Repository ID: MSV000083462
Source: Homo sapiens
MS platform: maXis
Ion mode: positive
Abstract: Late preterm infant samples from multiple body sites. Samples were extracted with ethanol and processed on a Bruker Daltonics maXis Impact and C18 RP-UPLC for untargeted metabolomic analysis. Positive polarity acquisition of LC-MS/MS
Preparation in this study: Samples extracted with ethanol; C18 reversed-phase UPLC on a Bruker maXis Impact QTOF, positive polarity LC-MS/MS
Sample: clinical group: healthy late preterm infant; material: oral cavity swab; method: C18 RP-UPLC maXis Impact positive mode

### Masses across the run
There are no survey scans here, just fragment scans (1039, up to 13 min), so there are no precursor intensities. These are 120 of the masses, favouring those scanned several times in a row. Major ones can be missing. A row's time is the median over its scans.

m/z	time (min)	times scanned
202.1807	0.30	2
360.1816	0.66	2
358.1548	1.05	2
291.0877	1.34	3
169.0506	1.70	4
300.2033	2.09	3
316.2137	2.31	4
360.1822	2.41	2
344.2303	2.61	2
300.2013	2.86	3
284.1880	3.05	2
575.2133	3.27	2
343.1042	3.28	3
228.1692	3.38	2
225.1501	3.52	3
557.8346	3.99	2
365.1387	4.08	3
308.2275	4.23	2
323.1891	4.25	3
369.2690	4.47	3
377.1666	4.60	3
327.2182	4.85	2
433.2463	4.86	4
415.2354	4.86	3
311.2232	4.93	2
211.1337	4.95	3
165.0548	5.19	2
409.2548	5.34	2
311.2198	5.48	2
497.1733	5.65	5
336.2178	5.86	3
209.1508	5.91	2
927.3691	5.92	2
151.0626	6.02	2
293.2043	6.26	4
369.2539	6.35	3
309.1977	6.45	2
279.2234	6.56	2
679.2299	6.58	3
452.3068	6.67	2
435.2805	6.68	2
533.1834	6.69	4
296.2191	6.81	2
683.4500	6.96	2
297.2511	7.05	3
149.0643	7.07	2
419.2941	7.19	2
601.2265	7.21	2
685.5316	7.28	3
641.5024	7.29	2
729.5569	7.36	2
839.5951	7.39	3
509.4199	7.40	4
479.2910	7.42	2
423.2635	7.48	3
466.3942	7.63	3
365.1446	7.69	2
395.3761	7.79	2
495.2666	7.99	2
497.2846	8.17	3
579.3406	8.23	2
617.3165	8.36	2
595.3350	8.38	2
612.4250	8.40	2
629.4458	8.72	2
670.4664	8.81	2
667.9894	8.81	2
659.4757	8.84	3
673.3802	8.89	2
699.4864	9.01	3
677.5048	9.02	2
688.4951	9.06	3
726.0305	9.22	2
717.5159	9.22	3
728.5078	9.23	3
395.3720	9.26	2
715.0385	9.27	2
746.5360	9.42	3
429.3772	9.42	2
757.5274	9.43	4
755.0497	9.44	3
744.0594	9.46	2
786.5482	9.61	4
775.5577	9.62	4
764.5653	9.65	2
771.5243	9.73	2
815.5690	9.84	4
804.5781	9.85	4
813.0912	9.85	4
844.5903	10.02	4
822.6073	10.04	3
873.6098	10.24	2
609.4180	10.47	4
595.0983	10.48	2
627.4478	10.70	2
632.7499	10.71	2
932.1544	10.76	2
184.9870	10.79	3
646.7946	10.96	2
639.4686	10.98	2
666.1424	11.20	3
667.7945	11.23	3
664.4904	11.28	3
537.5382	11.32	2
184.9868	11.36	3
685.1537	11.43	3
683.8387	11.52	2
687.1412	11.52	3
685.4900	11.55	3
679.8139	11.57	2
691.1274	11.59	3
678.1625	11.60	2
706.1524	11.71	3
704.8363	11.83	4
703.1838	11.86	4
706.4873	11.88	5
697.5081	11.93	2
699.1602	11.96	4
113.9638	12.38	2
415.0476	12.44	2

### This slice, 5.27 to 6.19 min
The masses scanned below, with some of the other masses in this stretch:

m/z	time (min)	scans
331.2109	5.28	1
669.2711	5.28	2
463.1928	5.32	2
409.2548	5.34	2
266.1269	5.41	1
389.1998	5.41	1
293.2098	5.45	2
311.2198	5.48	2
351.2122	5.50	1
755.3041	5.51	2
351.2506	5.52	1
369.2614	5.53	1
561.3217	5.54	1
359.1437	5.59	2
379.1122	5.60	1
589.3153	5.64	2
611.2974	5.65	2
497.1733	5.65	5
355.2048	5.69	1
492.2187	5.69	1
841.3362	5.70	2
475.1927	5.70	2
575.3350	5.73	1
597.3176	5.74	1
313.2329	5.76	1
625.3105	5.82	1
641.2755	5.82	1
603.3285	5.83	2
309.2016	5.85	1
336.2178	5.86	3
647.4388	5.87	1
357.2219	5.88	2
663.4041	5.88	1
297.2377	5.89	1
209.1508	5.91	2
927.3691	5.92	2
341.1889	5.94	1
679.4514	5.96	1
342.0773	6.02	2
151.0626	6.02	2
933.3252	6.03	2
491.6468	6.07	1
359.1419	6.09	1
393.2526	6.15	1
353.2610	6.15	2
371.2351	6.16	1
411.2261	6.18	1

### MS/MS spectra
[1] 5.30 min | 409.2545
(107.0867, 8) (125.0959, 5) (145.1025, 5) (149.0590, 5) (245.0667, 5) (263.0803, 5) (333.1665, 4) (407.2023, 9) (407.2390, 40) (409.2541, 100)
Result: Small ions: 107.0867 C8H11+.

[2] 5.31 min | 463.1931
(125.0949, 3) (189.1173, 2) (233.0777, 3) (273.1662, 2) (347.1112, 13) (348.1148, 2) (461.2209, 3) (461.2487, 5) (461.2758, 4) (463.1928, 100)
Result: Tentative composition C22H32NaO9+. A better scan would help confirm this.
Assigned peaks:
125.0949 C6H14NaO+
233.0777 C11H14NaO4+
347.1112 C16H20NaO7+ (loss of C6H12O2)
463.1928 C22H32NaO9+ precursor

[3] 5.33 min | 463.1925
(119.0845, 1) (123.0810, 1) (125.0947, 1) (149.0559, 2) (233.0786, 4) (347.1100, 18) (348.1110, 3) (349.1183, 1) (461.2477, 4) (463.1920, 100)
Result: Likely formula C22H32O9 ([M+Na]+, ion C22H32NaO9+).
Assigned peaks:
123.0810 C8H11O+
125.0947 C6H14NaO+
233.0786 C11H14NaO4+
347.1100 C16H20NaO7+ (loss of C6H12O2)
463.1920 C22H32NaO9+ precursor

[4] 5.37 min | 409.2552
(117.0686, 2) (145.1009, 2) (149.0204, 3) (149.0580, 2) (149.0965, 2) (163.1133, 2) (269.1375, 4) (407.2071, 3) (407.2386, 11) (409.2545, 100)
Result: No annotation.

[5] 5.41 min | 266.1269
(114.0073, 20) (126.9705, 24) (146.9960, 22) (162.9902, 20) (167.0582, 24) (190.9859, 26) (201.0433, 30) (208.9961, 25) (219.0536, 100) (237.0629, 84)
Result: No confident match or formula.

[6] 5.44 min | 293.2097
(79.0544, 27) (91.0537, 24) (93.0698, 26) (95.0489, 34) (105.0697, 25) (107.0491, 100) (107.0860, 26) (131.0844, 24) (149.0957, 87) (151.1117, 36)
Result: Composition C18H29O3+; not identified further. A better scan would help confirm this.
Assigned peaks:
79.0544 C6H7+
91.0537 C7H7+
93.0698 C7H9+
95.0489 C6H7O+ (loss of C12H22O2)
105.0697 C8H9+ (loss of C10H20O3)
107.0491 C7H7O+ (loss of C11H22O2)
107.0860 C8H11+ (loss of C10H18O3)
149.0957 C10H13O+ (loss of C8H16O2)
151.1117 C10H15O+ (loss of C8H14O2)

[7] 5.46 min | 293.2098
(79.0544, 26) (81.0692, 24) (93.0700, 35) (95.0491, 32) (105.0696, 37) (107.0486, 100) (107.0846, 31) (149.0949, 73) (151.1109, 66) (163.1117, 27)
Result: Likely formula C18H28O3 ([M+H]+, ion C18H29O3+). A better scan would help confirm this.
Assigned peaks:
79.0544 C6H7+
81.0692 C6H9+
93.0700 C7H9+
95.0491 C6H7O+ (loss of C12H22O2)
105.0696 C8H9+ (loss of C10H20O3)
107.0486 C7H7O+ (loss of C11H22O2)
107.0846 C8H11+ (loss of C10H18O3)
151.1109 C10H15O+ (loss of C8H14O2)
163.1117 C11H15O+ (loss of C7H14O2)

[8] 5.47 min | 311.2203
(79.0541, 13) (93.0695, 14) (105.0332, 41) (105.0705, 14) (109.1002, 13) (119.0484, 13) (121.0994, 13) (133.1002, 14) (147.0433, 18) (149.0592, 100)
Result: Composition C18H31O4+; not identified further. A better scan would help confirm this.
Assigned peaks:
79.0541 C6H7+
93.0695 C7H9+
105.0332 C7H5O+
105.0705 C8H9+
109.1002 C8H13+
119.0484 C8H7O+
133.1002 C10H13+ (loss of C8H18O4)
147.0433 C9H7O2+
149.0592 C9H9O2+

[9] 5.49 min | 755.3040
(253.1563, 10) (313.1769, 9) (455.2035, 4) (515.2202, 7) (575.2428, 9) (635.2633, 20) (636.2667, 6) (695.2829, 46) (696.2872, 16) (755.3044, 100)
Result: Precursor loses C2H4O2 to 695.2829, C6H12O6 to 575.2428. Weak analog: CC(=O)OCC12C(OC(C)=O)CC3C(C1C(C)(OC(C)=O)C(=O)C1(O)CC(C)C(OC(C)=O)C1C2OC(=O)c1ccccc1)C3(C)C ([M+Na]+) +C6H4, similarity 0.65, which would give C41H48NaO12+.

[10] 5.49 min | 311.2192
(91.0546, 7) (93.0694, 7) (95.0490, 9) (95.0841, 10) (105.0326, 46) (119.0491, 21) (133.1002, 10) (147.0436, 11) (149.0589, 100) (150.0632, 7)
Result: Composition C18H31O4+; not identified further. A better scan would help confirm this.
Assigned peaks:
91.0546 C7H7+
93.0694 C7H9+
95.0490 C6H7O+
105.0326 C7H5O+
119.0491 C8H7O+
133.1002 C10H13+ (loss of C8H18O4)
147.0436 C9H7O2+
149.0589 C9H9O2+

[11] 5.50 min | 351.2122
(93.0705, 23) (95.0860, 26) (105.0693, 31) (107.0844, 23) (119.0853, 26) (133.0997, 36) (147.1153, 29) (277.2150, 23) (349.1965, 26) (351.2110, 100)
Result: Precursor loses C2H2O3 to 277.2150. Ranked ion formulas (unconfirmed): C15H31N2O7+, score 0.17.

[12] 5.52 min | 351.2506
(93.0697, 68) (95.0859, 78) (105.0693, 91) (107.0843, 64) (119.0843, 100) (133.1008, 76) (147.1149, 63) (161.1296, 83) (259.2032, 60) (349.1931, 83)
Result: Tentative composition C21H35O4+.
Assigned peaks:
93.0697 C7H9+
95.0859 C7H11+
105.0693 C8H9+
107.0843 C8H11+
133.1008 C10H13+

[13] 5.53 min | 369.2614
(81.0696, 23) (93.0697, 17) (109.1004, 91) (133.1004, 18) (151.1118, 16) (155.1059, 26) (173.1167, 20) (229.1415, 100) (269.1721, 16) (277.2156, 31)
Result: Tentative composition C21H37O5+. Another ion of the same compound would help confirm this.
Assigned peaks:
81.0696 C6H9+
93.0697 C7H9+
109.1004 C8H13+
133.1004 C10H13+
151.1118 C10H15O+
155.1059 C9H15O2+
173.1167 C9H17O3+ (loss of C12H20O2)
277.2156 C18H29O2+ (loss of C3H8O3)

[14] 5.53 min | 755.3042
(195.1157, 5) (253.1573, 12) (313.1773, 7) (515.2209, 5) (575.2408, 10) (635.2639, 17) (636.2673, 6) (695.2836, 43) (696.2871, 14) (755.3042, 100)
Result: Precursor loses C2H4O2 to 695.2836, C6H12O6 to 575.2408. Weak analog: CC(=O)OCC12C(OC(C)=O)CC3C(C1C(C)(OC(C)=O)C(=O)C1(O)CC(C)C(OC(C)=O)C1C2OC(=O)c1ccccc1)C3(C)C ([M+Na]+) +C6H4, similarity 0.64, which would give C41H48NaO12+.

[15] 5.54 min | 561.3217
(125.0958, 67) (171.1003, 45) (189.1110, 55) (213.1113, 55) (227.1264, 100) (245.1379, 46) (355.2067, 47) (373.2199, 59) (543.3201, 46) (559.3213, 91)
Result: Tentative composition C28H49O11+.
Assigned peaks:
125.0958 C8H13O+
189.1110 C9H17O4+
213.1113 C11H17O4+
245.1379 C12H21O5+
373.2199 C19H33O7+ (loss of C9H16O4)
543.3201 C28H47O10+ (loss of H2O)

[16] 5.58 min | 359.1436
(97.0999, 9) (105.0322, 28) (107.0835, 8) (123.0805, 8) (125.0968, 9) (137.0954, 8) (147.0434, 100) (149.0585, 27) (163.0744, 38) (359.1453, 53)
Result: Small ions: 97.0999 C7H13+.

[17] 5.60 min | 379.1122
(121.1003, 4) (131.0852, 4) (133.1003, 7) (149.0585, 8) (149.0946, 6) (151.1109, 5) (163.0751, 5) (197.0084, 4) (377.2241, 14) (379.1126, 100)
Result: Tentative composition C20H20NaO6+. A better scan would help confirm this.
Assigned peaks:
149.0585 C7H10NaO2+
149.0946 C8H14NaO+

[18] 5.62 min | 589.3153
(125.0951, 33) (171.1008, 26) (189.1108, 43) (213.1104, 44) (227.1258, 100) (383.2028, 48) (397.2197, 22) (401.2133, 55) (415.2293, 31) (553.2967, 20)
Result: Tentative composition C29H49O12+. Another ion of the same compound would help confirm this.

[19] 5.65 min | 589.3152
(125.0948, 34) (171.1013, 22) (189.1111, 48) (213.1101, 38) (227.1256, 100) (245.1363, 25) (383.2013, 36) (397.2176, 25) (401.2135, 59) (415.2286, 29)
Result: Tentative composition C29H49O12+. Another ion of the same compound would help confirm this.

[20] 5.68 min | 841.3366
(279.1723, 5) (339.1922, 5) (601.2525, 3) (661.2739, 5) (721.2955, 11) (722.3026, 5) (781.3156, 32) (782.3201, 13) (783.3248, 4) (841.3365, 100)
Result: Precursor loses C2H4O2 to 781.3156, C6H12O6 to 661.2739.

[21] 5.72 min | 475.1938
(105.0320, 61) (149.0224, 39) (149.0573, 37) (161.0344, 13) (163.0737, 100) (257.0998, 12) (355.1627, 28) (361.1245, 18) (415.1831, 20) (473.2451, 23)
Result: Tentative composition C25H31O9+. Another ion of the same compound would help confirm this. Much of the strong signal is not assigned to this ion.

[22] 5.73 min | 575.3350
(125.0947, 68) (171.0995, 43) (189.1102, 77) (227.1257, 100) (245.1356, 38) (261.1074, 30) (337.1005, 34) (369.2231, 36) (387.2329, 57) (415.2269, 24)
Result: Unknown.

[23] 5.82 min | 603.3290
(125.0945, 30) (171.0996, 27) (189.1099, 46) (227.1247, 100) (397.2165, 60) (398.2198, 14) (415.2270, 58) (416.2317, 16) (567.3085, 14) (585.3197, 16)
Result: Tentative composition C30H49O12+. The selected precursor is its M+2 isotope peak.

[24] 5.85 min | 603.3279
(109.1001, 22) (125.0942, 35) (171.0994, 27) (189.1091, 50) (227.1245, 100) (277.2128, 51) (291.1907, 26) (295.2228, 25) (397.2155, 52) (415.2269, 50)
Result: Tentative composition C30H49O12+. The selected precursor is its M+2 isotope peak.

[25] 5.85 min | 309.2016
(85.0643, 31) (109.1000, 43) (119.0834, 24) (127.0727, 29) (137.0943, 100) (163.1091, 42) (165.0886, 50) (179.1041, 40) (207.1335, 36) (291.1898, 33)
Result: Precursor loses H2O to 291.1898. Ranked ion formulas (unconfirmed): C13H29N2O6+, score 0.75. If right, neutral C13H28N2O6, [M+H]+. Assuming C13H29N2O6+: fragments: 291.1898 C13H27N2O5+, 207.1335 C8H19N2O4+, 179.1041 C6H15N2O4+, 165.0886 C5H13N2O4+, 163.1091 C6H15N2O3+, 137.0943 C4H13N2O3+, 119.0834 C4H11N2O2+, 109.1000 C8H13+, 85.0643 C5H9O+.

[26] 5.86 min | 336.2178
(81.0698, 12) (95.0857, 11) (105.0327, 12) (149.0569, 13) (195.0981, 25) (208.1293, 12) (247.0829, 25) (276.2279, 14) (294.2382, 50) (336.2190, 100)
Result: Tentative composition C19H30NO4+.

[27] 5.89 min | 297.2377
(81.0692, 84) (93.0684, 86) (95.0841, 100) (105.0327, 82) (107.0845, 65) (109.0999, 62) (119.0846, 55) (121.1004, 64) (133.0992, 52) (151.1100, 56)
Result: No confident match or formula.

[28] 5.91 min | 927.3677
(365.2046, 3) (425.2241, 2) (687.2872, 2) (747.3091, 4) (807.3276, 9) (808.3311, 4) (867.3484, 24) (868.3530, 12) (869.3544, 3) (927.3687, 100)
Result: Precursor loses C2H4O2 to 867.3484, C6H12O6 to 747.3091.

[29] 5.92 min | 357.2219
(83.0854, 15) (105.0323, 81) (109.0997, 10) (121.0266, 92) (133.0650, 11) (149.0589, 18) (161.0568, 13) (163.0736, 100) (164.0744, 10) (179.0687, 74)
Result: Small ions: 83.0854 C6H11+.

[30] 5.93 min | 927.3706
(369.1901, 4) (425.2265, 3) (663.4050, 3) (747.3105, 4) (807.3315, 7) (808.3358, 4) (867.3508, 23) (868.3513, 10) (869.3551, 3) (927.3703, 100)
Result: Precursor loses C2H4O2 to 867.3508, C6H12O6 to 747.3105.

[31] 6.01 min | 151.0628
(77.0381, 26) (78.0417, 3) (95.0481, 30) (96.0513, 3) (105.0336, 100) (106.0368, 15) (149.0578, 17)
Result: Likely formula C6H6N4O ([M+H]+, ion C6H7N4O+). A better scan would help confirm this.

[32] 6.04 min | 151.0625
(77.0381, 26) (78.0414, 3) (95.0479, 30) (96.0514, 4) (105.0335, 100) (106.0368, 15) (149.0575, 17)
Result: Likely formula C6H6N4O ([M+H]+, ion C6H7N4O+). A better scan would help confirm this.

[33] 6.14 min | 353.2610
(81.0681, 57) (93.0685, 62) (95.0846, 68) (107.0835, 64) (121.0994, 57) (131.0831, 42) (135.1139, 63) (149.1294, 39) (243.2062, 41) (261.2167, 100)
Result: No annotation.

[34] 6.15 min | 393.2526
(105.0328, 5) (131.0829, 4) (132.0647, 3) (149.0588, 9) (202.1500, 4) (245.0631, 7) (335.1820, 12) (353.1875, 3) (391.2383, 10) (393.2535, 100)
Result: Small ions: 132.0647 C5H10NO3+.

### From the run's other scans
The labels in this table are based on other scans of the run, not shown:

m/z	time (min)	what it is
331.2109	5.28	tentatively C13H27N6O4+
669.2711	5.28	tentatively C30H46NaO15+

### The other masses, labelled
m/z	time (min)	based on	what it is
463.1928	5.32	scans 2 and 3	probably C22H32O9 [M+Na]+
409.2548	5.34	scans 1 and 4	not assigned
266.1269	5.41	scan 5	not assigned
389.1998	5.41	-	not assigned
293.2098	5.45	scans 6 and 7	probably C18H28O3 [M+H]+
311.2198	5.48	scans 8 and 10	probably C18H31O4+
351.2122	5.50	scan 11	not assigned
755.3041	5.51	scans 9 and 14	not assigned
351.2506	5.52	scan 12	tentatively C21H35O4+
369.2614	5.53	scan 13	tentatively C21H37O5+
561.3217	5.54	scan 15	tentatively C28H49O11+
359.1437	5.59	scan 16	not assigned
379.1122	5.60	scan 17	tentatively C20H20NaO6+
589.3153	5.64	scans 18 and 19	tentatively C29H49O12+
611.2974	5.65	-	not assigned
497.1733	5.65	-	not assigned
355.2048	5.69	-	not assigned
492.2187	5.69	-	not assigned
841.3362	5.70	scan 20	not assigned
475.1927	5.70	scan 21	tentatively C25H31O9+ (the spectrum may be mixed)
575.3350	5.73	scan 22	not assigned
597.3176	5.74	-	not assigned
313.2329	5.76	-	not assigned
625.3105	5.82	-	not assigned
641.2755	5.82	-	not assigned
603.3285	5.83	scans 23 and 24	perhaps an isotope peak of C30H49O12+
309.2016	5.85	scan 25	not assigned
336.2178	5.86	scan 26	tentatively C19H30NO4+
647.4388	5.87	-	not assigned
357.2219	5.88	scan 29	not assigned
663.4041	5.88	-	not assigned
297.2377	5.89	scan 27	not assigned
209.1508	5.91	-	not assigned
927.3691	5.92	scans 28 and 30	not assigned
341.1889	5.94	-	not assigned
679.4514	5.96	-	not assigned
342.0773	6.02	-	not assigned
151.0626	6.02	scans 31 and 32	probably C6H6N4O [M+H]+
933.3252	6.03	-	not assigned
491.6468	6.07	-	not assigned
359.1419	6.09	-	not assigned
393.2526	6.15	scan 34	not assigned
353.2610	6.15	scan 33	not assigned
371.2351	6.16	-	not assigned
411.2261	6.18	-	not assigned